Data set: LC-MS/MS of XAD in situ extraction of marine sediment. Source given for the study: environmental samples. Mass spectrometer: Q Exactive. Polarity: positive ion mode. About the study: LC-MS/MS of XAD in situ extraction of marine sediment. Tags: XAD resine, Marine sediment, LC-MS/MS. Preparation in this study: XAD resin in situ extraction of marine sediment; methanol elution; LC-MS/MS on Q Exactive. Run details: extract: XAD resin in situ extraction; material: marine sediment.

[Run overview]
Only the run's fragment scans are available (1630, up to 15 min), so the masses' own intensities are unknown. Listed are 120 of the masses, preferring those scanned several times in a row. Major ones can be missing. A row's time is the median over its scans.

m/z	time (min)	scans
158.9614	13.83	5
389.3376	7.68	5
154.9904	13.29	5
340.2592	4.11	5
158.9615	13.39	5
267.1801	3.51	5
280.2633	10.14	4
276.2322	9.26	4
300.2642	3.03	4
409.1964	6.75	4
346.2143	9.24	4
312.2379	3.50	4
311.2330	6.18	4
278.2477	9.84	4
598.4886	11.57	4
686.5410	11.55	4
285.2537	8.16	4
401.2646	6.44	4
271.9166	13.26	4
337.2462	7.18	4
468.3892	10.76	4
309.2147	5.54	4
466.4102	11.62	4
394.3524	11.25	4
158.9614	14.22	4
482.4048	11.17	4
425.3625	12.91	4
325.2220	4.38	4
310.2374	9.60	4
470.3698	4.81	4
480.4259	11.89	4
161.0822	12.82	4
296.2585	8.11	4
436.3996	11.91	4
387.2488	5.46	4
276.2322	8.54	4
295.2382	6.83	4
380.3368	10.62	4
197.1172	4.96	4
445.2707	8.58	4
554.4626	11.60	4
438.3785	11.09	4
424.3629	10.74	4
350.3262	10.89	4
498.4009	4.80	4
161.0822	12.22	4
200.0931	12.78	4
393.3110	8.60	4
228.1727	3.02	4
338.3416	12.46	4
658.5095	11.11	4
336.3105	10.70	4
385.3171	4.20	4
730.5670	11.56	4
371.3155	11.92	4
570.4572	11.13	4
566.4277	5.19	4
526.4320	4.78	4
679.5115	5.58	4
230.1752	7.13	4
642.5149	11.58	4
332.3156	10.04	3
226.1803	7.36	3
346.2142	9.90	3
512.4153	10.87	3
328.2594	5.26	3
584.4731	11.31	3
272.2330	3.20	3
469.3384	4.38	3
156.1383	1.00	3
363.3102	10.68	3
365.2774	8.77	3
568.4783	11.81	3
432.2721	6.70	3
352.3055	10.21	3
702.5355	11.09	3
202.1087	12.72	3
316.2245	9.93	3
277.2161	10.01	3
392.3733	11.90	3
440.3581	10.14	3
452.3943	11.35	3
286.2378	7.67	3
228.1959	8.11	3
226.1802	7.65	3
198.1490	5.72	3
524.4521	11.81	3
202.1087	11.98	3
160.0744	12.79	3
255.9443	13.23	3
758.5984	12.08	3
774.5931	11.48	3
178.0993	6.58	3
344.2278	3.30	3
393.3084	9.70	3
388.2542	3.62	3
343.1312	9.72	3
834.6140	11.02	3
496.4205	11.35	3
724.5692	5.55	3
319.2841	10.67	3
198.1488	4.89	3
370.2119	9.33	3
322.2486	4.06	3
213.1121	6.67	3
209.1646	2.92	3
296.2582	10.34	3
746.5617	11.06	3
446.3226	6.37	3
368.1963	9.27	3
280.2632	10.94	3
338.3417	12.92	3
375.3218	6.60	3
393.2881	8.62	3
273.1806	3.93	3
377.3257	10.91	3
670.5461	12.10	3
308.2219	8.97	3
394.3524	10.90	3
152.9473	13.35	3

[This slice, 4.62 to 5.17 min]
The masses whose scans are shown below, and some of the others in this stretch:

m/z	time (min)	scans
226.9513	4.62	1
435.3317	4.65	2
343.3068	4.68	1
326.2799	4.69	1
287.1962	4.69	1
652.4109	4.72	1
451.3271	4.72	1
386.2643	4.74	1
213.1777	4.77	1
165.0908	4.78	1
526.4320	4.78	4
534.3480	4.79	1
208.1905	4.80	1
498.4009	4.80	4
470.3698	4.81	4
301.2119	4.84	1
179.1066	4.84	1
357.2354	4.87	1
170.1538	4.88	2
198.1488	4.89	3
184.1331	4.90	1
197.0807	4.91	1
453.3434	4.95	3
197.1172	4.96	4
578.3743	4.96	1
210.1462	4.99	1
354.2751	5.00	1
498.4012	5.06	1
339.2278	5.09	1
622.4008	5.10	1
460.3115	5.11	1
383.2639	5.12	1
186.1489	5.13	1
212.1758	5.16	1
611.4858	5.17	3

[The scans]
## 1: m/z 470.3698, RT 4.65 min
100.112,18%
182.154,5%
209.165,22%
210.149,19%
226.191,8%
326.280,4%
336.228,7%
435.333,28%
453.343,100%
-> The ion is C24H48N5O4+.

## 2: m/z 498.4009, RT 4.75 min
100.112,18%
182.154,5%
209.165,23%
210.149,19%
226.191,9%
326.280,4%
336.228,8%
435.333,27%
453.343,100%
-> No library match. Formula: undetermined. Precursor loses C2H7N to 453.343. Small ions: 100.112 C6H14N+.

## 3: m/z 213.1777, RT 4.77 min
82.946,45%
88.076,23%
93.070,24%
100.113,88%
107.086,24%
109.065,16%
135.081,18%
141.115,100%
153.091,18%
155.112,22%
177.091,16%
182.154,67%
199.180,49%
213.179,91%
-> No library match. Formula: undetermined.

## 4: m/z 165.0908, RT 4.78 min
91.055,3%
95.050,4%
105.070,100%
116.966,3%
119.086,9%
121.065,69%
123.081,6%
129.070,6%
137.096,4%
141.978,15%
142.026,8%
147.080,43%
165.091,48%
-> The ion is C10H13O2+. Possibly formed in the source. Estimated probability 1.00.
Peaks: 105.070 = C8H9+ (loss of C2H4O2); 119.086 = C9H11+ (loss of CH2O2); 121.065 = C8H9O+ (loss of C2H4O); 123.081 = C8H11O+ (loss of C2H2O); 129.070 = C10H9+ (loss of 2 H2O); 147.080 = C10H11O+ (loss of H2O); 165.091 = C10H13O2+ (precursor)

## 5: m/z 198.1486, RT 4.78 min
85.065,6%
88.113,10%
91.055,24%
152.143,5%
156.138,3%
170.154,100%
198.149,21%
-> The ion is C11H20NO2+. Estimated probability 1.00.
Peaks: 85.065 = C5H9O+; 88.113 = C5H14N+; 91.055 = C7H7+; 152.143 = C10H18N+ (loss of CH2O2); 170.154 = C10H20NO+ (loss of CO); 198.149 = C11H20NO2+ (precursor)

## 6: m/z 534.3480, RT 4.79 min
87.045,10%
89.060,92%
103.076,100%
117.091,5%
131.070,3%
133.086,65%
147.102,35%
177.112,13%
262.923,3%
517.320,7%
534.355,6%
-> Likely COCCOCCOCCOCCOCCOCCOCCOCCOCCOCCOCCO (C23H48O12, [M+NH4]+). Estimated probability 0.77.
Peaks: 87.045 = C4H7O2+; 89.060 = C4H9O2+; 103.076 = C5H11O2+ from *CCOCCOC; 117.091 = C6H13O2+; 133.086 = C6H13O3+; 147.102 = C7H15O3+ from *CCOCCOCCOC; 177.112 = C8H17O4+; 534.355 = C23H52NO12+ (precursor)
Structure candidates for C23H48O12 [M+NH4]+, most likely first: COCCOCCOCCOCCOCCOCCOCCOCCOCCOCCOCCO (0.77); something else (0.23)

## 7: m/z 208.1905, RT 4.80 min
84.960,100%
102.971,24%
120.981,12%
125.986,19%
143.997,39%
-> Best ion formula, uncertain: C10H26NO3+. This spectrum alone may not be enough to confirm it. Some main peaks are unassigned, so the spectrum may be mixed.

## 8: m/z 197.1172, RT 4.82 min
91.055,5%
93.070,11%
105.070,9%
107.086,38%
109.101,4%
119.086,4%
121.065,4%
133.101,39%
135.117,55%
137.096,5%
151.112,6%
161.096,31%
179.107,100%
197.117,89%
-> Putatively Loliolide (C11H16O3, [M+H]+): O=C1C=C2C(C)(C)CC(O)CC2(C)O1.
Peaks: 91.055 = C7H7+; 93.070 = C7H9+; 105.070 = C8H9+ (loss of C3H8O3); 107.086 = C8H11+ (loss of C3H6O3); 109.101 = C8H13+ (loss of C3H4O3); 119.086 = C9H11+ (loss of C2H6O3); 121.065 = C8H9O+ (loss of C3H8O2); 133.101 = C10H13+ (loss of CH2O2 + H2O); 135.117 = C10H15+ (loss of CH2O3); 137.096 = C9H13O+ (loss of C2H4O2); 151.112 = C10H15O+ (loss of CH2O2); 161.096 = C11H13O+ (loss of 2 H2O); 179.107 = C11H15O2+ (loss of H2O); 197.117 = C11H17O3+ (precursor)

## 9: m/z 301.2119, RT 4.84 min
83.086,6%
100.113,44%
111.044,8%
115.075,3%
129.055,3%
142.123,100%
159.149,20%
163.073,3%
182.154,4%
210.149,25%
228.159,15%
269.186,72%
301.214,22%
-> Ion C15H29N2O4+, likely [M+H]+ of C15H28N2O4; structure open. Estimated probability 1.00.
Peaks: 83.086 = C6H11+; 100.113 = C6H14N+; 111.044 = C6H7O2+; 142.123 = C8H16NO+; 159.149 = C8H19N2O+; 182.154 = C11H20NO+; 210.149 = C12H20NO2+ (loss of C3H9NO2); 228.159 = C12H22NO3+ (loss of C3H7NO); 269.186 = C14H25N2O3+ (loss of CH4O); 301.214 = C15H29N2O4+ (precursor)
Structure candidates for C15H28N2O4 [M+H]+, most likely first: CC(=O)NCCCCCCNC(=O)CCCCCC(=O)O (in silico) (0.06); COC(=O)CCCCC(=O)NCCCCCCNC(C)=O (in silico) (0.06); something else (0.88)

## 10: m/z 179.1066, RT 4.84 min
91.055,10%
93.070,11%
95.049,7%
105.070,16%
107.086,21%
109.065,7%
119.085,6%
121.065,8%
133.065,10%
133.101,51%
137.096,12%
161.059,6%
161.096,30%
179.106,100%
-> The ion is C11H15O2+. Estimated probability 1.00.
Peaks: 91.055 = C7H7+ (loss of C4H8O2); 93.070 = C7H9+ (loss of C4H6O2); 95.049 = C6H7O+ (loss of C5H8O); 105.070 = C8H9+ (loss of C3H6O2); 107.086 = C8H11+ (loss of C3H4O2); 109.065 = C7H9O+ (loss of C4H6O); 119.085 = C9H11+ (loss of C2H4O2); 121.065 = C8H9O+ (loss of C3H6O); 133.065 = C9H9O+ (loss of C2H6O); 133.101 = C10H13+ (loss of CH2O2); 137.096 = C9H13O+ (loss of C2H2O); 161.096 = C11H13O+ (loss of H2O); 179.106 = C11H15O2+ (precursor)

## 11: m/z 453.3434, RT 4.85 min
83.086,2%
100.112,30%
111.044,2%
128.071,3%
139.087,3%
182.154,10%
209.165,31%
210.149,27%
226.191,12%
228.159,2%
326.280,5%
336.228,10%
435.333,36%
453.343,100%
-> The ion is C24H45N4O4+. Estimated probability 1.00.
Peaks: 83.086 = C6H11+; 100.112 = C6H14N+; 111.044 = C6H7O2+; 128.071 = C6H10NO2+; 139.087 = C7H11N2O+; 182.154 = C11H20NO+; 209.165 = C12H21N2O+; 210.149 = C12H20NO2+; 226.191 = C12H24N3O+; 228.159 = C12H22NO3+; 336.228 = C18H30N3O3+; 435.333 = C24H43N4O3+ (loss of H2O); 453.343 = C24H45N4O4+ (precursor)

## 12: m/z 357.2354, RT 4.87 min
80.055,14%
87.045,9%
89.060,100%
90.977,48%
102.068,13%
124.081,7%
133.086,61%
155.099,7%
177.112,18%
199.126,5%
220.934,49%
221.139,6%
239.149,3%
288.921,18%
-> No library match. Formula: undetermined. Small ions: 133.086 C6H13O3+, 89.060 C4H9O2+, 87.045 C4H7O2+.

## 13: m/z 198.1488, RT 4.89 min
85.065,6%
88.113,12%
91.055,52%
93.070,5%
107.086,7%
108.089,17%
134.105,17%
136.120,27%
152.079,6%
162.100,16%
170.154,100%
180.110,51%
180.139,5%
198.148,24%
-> The ion is C11H20NO2+. Estimated probability 0.95.
Peaks: 85.065 = C5H9O+; 88.113 = C5H14N+; 91.055 = C7H7+; 93.070 = C7H9+; 107.086 = C8H11+ (loss of C3H9NO2); 170.154 = C10H20NO+ (loss of CO); 180.139 = C11H18NO+ (loss of H2O); 198.148 = C11H20NO2+ (precursor)

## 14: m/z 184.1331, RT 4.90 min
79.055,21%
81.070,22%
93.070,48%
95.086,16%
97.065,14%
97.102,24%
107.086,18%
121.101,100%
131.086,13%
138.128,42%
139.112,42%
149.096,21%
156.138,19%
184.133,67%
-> The ion is C10H18NO2+. Estimated probability 1.00.
Peaks: 79.055 = C6H7+; 81.070 = C6H9+; 93.070 = C7H9+ (loss of C3H9NO2); 95.086 = C7H11+ (loss of C3H7NO2); 97.065 = C6H9O+ (loss of C4H9NO); 97.102 = C7H13+ (loss of C3H5NO2); 107.086 = C8H11+ (loss of C2H7NO2); 121.101 = C9H13+ (loss of CH5NO2); 131.086 = C10H11+ (loss of 2 H2O + NH3); 138.128 = C9H16N+ (loss of CH2O2); 139.112 = C9H15O+ (loss of CH3NO); 149.096 = C10H13O+ (loss of H2O + NH3); 156.138 = C9H18NO+ (loss of CO); 184.133 = C10H18NO2+ (precursor)
Structure candidates, most likely first: azacycloundecane-2,11-dione, O=C1CCCCCCCCC(=O)N1 as [M+H]+ (0.09); 10-amino-10-oxodecanoic acid, NC(=O)CCCCCCCCC(=O)O as [M+H-H2O]+ (0.05); something else (0.86)

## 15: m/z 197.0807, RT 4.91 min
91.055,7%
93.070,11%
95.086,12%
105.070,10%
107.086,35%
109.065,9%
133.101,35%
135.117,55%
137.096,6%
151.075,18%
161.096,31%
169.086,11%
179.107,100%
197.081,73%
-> The ion is C10H13O4+. This scan alone may not settle the call.

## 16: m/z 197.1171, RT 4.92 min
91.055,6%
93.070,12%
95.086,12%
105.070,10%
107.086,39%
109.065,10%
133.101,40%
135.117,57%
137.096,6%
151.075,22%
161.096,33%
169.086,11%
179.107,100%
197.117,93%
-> Putatively Loliolide (C11H16O3, [M+H]+): CC1(C)CC(O)CC2(C)OC(=O)C=C12.
Peaks: 91.055 = C7H7+; 93.070 = C7H9+; 95.086 = C7H11+; 105.070 = C8H9+ (loss of C3H8O3); 107.086 = C8H11+ (loss of C3H6O3); 109.065 = C7H9O+ (loss of C4H8O2); 133.101 = C10H13+ (loss of CH2O2 + H2O); 135.117 = C10H15+ (loss of CH2O3); 137.096 = C9H13O+ (loss of C2H4O2); 151.075 = C9H11O2+ (loss of C2H6O); 161.096 = C11H13O+ (loss of 2 H2O); 179.107 = C11H15O2+ (loss of H2O); 197.117 = C11H17O3+ (precursor)

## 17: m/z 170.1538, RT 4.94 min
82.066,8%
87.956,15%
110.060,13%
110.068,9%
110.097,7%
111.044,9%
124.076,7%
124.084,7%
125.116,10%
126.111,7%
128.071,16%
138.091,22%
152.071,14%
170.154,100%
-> Ion C10H20NO+, likely [M+H]+ of C10H19NO; structure open.

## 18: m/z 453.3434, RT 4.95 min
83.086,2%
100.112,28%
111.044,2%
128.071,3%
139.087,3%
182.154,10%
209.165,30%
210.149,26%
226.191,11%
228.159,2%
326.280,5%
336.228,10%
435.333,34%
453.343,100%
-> The ion is C24H45N4O4+. Estimated probability 1.00. Class: Lactams.
Peaks: 83.086 = C6H11+; 100.112 = C6H14N+; 111.044 = C6H7O2+; 128.071 = C6H10NO2+; 139.087 = C7H11N2O+; 182.154 = C11H20NO+; 209.165 = C12H21N2O+; 210.149 = C12H20NO2+; 226.191 = C12H24N3O+; 228.159 = C12H22NO3+; 336.228 = C18H30N3O3+; 435.333 = C24H43N4O3+ (loss of H2O); 453.343 = C24H45N4O4+ (precursor)

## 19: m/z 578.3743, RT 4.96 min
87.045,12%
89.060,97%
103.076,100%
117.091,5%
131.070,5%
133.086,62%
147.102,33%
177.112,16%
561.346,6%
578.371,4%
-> Likely COCCOCCOCCOCCOCCOCCOCCOCCOCCOCCOCCOCCO (C25H52O13, [M+NH4]+). Estimated probability 0.70.
Peaks: 87.045 = C4H7O2+; 89.060 = C4H9O2+; 103.076 = C5H11O2+ from *CCOCCOC; 117.091 = C6H13O2+; 131.070 = C6H11O3+; 133.086 = C6H13O3+; 147.102 = C7H15O3+ from *CCOCCOCCOC; 177.112 = C8H17O4+; 578.371 = C25H56NO13+ (precursor)
Structure candidates for C25H52O13 [M+NH4]+, most likely first: COCCOCCOCCOCCOCCOCCOCCOCCOCCOCCOCCOCCO (0.70); something else (0.30)

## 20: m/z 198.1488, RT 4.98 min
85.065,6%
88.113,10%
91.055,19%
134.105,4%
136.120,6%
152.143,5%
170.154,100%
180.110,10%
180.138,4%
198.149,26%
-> The ion is C11H20NO2+. Estimated probability 1.00.
Peaks: 85.065 = C5H9O+; 88.113 = C5H14N+; 91.055 = C7H7+; 152.143 = C10H18N+ (loss of CH2O2); 170.154 = C10H20NO+ (loss of CO); 198.149 = C11H20NO2+ (precursor)

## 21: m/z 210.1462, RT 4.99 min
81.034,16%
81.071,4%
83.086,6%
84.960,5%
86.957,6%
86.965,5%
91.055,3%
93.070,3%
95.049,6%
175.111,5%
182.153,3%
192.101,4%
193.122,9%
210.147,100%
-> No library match. Formula: undetermined. Precursor loses CO to 182.153. Small ions: 83.086 C6H11+.

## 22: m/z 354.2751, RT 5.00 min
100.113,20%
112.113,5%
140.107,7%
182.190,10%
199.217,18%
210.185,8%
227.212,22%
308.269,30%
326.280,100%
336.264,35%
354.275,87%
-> The ion is C19H36N3O3+. Estimated probability 0.99.
Peaks: 100.113 = C6H14N+; 112.113 = C7H14N+; 140.107 = C8H14NO+; 182.190 = C12H24N+; 199.217 = C12H27N2+; 210.185 = C13H24NO+; 227.212 = C13H27N2O+; 308.269 = C18H34N3O+ (loss of CH2O2); 326.280 = C18H36N3O2+ (loss of CO); 336.264 = C19H34N3O2+ (loss of H2O); 354.275 = C19H36N3O3+ (precursor)

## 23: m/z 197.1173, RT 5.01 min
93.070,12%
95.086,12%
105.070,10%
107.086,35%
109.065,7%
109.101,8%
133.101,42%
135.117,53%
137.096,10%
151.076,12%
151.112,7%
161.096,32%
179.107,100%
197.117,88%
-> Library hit: Loliolide; C11H16O3; [M+H]+; CC1(C)CC(O)CC2(C)OC(=O)C=C12.
Peaks: 93.070 = C7H9+; 95.086 = C7H11+; 105.070 = C8H9+ (loss of C3H8O3); 107.086 = C8H11+ (loss of C3H6O3); 109.065 = C7H9O+ (loss of C4H8O2); 109.101 = C8H13+ (loss of C3H4O3); 133.101 = C10H13+ (loss of CH2O2 + H2O); 135.117 = C10H15+ (loss of CH2O3); 137.096 = C9H13O+ (loss of C2H4O2); 151.076 = C9H11O2+ (loss of C2H6O); 151.112 = C10H15O+ (loss of CH2O2); 161.096 = C11H13O+ (loss of 2 H2O); 179.107 = C11H15O2+ (loss of H2O); 197.117 = C11H17O3+ (precursor)

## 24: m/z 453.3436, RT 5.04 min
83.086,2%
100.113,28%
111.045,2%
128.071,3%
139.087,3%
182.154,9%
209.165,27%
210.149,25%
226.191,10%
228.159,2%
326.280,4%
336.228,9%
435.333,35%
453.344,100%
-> The ion is C24H45N4O4+. Estimated probability 1.00. Class: Lactams.
Peaks: 83.086 = C6H11+; 100.113 = C6H14N+; 111.045 = C6H7O2+; 128.071 = C6H10NO2+; 139.087 = C7H11N2O+; 182.154 = C11H20NO+; 209.165 = C12H21N2O+; 210.149 = C12H20NO2+; 226.191 = C12H24N3O+; 228.159 = C12H22NO3+; 326.280 = C18H36N3O2+; 336.228 = C18H30N3O3+; 435.333 = C24H43N4O3+ (loss of H2O); 453.344 = C24H45N4O4+ (precursor)

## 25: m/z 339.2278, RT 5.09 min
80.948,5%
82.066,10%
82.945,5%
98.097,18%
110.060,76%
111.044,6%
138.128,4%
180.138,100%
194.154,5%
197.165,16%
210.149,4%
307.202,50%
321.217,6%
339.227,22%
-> Ion C18H31N2O4+, likely [M+H]+ of C18H30N2O4; structure open. Estimated probability 0.85.
Peaks: 82.066 = C5H8N+; 98.097 = C6H12N+; 110.060 = C6H8NO+; 111.044 = C6H7O2+; 180.138 = C11H18NO+; 194.154 = C12H20NO+; 197.165 = C11H21N2O+; 210.149 = C12H20NO2+; 307.202 = C17H27N2O3+ (loss of CH4O); 321.217 = C18H29N2O3+ (loss of H2O); 339.227 = C18H31N2O4+ (precursor)

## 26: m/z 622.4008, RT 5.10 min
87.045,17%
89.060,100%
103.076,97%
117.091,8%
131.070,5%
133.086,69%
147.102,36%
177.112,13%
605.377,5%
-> [M+NH4]+ of C27H56O14; best candidate, uncertain: COCCOCCOCCOCCOCCOCCOCCOCCOCCOCCOCCOCCOCCO. Estimated probability 0.64.
Peaks: 87.045 = C4H7O2+; 89.060 = C4H9O2+; 103.076 = C5H11O2+; 117.091 = C6H13O2+; 131.070 = C6H11O3+; 133.086 = C6H13O3+; 147.102 = C7H15O3+; 177.112 = C8H17O4+; 605.377 = C27H57O14+ (loss of NH3)
Structure candidates for C27H56O14 [M+NH4]+, most likely first: COCCOCCOCCOCCOCCOCCOCCOCCOCCOCCOCCOCCOCCO (0.64); something else (0.36)

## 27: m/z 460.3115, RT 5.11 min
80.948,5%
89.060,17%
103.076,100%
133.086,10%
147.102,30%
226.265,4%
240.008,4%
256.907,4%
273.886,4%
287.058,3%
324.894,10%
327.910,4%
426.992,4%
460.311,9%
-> Likely COCCOCCOCCOCCOCCOCCOCCOCCOCCOC (C20H42O10, [M+NH4]+). Estimated probability 0.71.
Peaks: 89.060 = C4H9O2+ from *COCCOC; 103.076 = C5H11O2+ from *CCOCCOC; 133.086 = C6H13O3+ from *COCCOCCOC; 147.102 = C7H15O3+ from *CCOCCOCCOC; 460.311 = C20H46NO10+ (precursor)
Structure candidates for C20H42O10 [M+NH4]+, most likely first: COCCOCCOCCOCCOCCOCCOCCOCCOCCOC (0.71); something else (0.29)

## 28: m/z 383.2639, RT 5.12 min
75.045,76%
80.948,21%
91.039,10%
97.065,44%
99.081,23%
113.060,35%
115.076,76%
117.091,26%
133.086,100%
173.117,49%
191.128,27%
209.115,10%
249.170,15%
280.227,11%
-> Ion C18H39O8+, likely [M+H]+ of C18H38O8; structure open. Estimated probability 0.90.
Peaks: 75.045 = C3H7O2+; 91.039 = C3H7O3+; 97.065 = C6H9O+; 99.081 = C6H11O+; 113.060 = C6H9O2+; 115.076 = C6H11O2+; 117.091 = C6H13O2+; 133.086 = C6H13O3+; 173.117 = C9H17O3+; 191.128 = C9H19O4+; 249.170 = C12H25O5+

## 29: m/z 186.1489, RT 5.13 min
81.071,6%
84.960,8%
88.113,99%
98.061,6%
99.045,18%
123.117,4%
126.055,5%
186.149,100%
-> The ion is C10H20NO2+. Estimated probability 1.00.
Peaks: 81.071 = C6H9+; 88.113 = C5H14N+ (loss of C5H6O2); 98.061 = C5H8NO+ (loss of C5H12O); 99.045 = C5H7O2+ (loss of C5H13N); 186.149 = C10H20NO2+ (precursor)

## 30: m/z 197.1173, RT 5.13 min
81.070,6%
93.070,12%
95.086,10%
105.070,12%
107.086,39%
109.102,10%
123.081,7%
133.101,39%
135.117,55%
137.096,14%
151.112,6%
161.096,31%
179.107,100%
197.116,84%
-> Neutral formula C11H16O3 ([M+H]+); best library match Loliolide, SMILES CC1(C)CC(O)CC2(C)OC(=O)C=C12.
Peaks: 81.070 = C6H9+; 93.070 = C7H9+; 95.086 = C7H11+; 105.070 = C8H9+ (loss of C3H8O3); 107.086 = C8H11+ (loss of C3H6O3); 109.102 = C8H13+ (loss of C3H4O3); 123.081 = C8H11O+ (loss of C3H6O2); 133.101 = C10H13+ (loss of CH2O2 + H2O); 135.117 = C10H15+ (loss of CH2O3); 137.096 = C9H13O+ (loss of C2H4O2); 151.112 = C10H15O+ (loss of CH2O2); 161.096 = C11H13O+ (loss of 2 H2O); 179.107 = C11H15O2+ (loss of H2O); 197.116 = C11H17O3+ (precursor)

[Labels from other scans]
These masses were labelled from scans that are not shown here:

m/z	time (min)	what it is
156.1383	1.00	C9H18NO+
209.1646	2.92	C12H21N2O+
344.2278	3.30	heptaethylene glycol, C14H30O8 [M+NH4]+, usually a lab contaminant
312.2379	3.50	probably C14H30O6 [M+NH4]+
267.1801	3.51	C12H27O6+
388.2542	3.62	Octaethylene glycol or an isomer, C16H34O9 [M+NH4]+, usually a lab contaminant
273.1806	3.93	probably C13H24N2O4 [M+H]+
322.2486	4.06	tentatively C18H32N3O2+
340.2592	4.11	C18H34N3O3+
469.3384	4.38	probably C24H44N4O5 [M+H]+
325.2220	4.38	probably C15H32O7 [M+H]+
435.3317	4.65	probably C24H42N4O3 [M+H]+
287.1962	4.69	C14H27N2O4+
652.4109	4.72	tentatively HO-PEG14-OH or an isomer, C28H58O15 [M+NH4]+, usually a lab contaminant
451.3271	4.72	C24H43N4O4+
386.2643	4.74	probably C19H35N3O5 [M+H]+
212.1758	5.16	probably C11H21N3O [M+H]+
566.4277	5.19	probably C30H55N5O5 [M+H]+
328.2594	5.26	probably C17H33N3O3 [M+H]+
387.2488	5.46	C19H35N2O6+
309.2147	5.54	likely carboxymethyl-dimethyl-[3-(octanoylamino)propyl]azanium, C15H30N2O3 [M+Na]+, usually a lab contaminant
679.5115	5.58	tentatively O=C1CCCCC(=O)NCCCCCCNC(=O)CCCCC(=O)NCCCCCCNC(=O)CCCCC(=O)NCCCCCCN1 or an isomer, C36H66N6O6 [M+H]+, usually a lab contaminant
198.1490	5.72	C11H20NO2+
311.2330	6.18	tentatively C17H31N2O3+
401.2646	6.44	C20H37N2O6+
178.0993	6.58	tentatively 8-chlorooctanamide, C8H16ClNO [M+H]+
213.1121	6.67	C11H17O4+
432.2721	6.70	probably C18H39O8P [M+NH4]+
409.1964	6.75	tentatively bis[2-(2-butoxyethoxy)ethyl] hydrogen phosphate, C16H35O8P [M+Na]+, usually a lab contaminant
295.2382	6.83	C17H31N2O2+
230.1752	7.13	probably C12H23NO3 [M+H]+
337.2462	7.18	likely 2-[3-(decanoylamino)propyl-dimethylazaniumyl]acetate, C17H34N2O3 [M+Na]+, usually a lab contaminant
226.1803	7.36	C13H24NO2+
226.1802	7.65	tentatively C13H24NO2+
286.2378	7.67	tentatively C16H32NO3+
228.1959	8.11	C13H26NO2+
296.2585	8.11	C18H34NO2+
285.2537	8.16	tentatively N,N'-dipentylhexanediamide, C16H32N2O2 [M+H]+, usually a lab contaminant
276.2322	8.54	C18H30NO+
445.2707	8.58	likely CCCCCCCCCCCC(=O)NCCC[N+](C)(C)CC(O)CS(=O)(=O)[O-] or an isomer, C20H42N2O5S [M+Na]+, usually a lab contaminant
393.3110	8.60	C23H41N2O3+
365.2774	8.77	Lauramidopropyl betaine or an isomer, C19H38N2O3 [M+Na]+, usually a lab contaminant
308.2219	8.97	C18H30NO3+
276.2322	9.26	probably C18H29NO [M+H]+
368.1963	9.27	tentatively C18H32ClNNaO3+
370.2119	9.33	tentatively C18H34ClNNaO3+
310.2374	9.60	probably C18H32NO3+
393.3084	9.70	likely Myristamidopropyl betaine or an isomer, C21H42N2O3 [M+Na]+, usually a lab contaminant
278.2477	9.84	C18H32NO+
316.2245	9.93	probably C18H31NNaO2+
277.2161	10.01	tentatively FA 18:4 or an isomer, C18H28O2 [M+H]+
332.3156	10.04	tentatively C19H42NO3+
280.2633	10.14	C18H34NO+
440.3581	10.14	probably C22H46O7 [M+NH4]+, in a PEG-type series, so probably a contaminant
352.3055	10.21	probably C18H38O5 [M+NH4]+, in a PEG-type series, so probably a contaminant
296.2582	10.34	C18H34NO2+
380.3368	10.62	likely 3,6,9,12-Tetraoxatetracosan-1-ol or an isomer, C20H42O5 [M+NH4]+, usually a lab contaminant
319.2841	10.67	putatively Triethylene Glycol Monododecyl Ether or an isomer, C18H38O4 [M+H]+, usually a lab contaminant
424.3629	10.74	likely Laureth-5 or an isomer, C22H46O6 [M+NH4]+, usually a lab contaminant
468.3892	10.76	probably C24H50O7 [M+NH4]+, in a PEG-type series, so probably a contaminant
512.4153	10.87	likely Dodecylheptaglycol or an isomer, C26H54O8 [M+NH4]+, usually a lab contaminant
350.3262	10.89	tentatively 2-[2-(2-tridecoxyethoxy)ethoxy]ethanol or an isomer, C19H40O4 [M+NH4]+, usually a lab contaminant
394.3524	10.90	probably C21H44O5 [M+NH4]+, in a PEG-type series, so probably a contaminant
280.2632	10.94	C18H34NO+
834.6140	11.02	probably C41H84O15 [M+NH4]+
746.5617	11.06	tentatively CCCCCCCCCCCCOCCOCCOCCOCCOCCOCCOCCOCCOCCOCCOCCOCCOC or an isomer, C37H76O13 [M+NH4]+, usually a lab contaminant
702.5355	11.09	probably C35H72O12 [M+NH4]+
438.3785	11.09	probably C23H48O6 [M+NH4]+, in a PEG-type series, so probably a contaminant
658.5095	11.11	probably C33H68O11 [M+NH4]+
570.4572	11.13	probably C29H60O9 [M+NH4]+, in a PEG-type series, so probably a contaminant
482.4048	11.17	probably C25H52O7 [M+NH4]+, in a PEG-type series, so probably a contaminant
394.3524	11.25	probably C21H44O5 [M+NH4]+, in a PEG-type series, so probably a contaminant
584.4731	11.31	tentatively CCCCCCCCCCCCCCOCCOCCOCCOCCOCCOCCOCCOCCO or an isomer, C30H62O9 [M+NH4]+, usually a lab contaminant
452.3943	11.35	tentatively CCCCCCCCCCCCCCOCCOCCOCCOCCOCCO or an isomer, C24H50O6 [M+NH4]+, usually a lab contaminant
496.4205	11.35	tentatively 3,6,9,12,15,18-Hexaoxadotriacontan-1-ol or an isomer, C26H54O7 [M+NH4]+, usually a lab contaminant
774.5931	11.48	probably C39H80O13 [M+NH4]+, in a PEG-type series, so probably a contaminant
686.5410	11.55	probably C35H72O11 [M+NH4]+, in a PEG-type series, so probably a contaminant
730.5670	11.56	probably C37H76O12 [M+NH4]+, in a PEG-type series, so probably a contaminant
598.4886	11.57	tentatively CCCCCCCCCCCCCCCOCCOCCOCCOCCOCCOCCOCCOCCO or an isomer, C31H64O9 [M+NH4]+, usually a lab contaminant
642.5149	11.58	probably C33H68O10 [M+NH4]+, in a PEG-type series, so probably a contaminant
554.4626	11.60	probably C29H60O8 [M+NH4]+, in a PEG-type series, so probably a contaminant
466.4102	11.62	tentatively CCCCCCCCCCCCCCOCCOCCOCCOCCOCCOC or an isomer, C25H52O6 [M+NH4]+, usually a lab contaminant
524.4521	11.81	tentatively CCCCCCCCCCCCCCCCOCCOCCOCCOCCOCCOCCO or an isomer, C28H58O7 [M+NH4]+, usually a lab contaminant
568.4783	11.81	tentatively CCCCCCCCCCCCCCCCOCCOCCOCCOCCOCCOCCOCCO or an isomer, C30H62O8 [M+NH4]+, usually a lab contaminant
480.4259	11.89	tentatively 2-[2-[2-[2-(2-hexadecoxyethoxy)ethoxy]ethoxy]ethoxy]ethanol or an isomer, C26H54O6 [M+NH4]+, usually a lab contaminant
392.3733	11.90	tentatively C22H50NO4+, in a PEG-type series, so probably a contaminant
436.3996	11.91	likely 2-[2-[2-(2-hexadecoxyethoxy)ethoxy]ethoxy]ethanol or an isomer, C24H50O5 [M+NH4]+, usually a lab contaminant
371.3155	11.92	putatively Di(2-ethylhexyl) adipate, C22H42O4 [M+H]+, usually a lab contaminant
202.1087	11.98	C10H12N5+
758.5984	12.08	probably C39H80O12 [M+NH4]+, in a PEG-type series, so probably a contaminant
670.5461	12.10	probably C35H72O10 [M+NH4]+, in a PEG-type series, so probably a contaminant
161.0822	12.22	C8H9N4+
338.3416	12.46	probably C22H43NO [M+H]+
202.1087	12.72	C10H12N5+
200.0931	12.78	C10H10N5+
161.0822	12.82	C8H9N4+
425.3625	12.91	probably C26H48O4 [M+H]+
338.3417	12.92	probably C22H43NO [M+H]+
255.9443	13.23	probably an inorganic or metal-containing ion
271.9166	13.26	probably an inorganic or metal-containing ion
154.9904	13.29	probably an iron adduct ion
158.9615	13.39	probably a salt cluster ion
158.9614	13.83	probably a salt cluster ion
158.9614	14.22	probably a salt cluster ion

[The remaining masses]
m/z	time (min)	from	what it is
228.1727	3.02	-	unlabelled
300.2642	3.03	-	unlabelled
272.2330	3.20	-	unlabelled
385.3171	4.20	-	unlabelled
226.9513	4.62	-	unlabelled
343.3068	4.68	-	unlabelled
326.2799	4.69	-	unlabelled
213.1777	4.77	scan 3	unlabelled
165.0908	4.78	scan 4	C10H13O2+
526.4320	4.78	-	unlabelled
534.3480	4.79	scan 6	likely COCCOCCOCCOCCOCCOCCOCCOCCOCCOCCOCCO, C23H48O12 [M+NH4]+, usually a lab contaminant
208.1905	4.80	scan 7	tentatively C10H26NO3+ (the spectrum may be mixed)
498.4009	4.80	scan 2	unlabelled
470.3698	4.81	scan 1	probably C24H48N5O4+
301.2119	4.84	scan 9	probably C15H28N2O4 [M+H]+
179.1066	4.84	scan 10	C11H15O2+
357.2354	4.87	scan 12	unlabelled
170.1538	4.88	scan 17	probably C10H19NO [M+H]+
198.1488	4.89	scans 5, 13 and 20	C11H20NO2+
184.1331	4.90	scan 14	C10H18NO2+
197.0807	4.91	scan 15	probably C10H13O4+
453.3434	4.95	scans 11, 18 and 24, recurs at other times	C24H45N4O4+ (perhaps background, or a peak's tail)
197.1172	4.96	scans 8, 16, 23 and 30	putatively Loliolide, C11H16O3 [M+H]+
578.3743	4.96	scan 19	likely COCCOCCOCCOCCOCCOCCOCCOCCOCCOCCOCCOCCO, C25H52O13 [M+NH4]+, usually a lab contaminant
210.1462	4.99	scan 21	unlabelled
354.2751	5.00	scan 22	C19H36N3O3+
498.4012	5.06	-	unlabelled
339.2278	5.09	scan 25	probably C18H30N2O4 [M+H]+
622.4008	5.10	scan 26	tentatively COCCOCCOCCOCCOCCOCCOCCOCCOCCOCCOCCOCCOCCO, C27H56O14 [M+NH4]+, usually a lab contaminant
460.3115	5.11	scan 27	likely COCCOCCOCCOCCOCCOCCOCCOCCOCCOC, C20H42O10 [M+NH4]+, usually a lab contaminant
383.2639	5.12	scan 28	probably C18H38O8 [M+H]+
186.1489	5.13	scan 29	C10H20NO2+
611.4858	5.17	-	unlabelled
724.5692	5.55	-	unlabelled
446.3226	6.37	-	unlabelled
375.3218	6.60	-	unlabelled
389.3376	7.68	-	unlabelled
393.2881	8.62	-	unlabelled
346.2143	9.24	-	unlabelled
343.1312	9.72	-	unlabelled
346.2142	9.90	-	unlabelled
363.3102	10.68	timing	probably [M+H]+ of the molecule that gives 380.3368 (likely 3,6,9,12-Tetraoxatetracosan-1-ol or an isomer), usually a lab contaminant
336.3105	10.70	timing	probably [M+NH4]+ of the molecule that gives 319.2841 (putatively Triethylene Glycol Monododecyl Ether or an isomer), usually a lab contaminant
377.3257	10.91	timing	probably [M+H]+ of the molecule that gives 394.3524 (C21H44O5), in a PEG-type series, so probably a contaminant
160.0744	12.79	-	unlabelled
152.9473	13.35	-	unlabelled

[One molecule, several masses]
- At 10.62 min, 2 masses probably come from one molecule, likely 3,6,9,12-Tetraoxatetracosan-1-ol or an isomer (C20H42O5), usually a lab contaminant: 380.3368 [M+NH4]+ and 363.3102 [M+H]+.
- At 10.67 min, 2 masses probably come from one molecule, putatively Triethylene Glycol Monododecyl Ether or an isomer (C18H38O4), usually a lab contaminant: 319.2841 [M+H]+ and 336.3105 [M+NH4]+.
- At 10.90 min, 2 masses probably come from one molecule, C21H44O5, in a PEG-type series, so probably a contaminant: 394.3524 [M+NH4]+ and 377.3257 [M+H]+.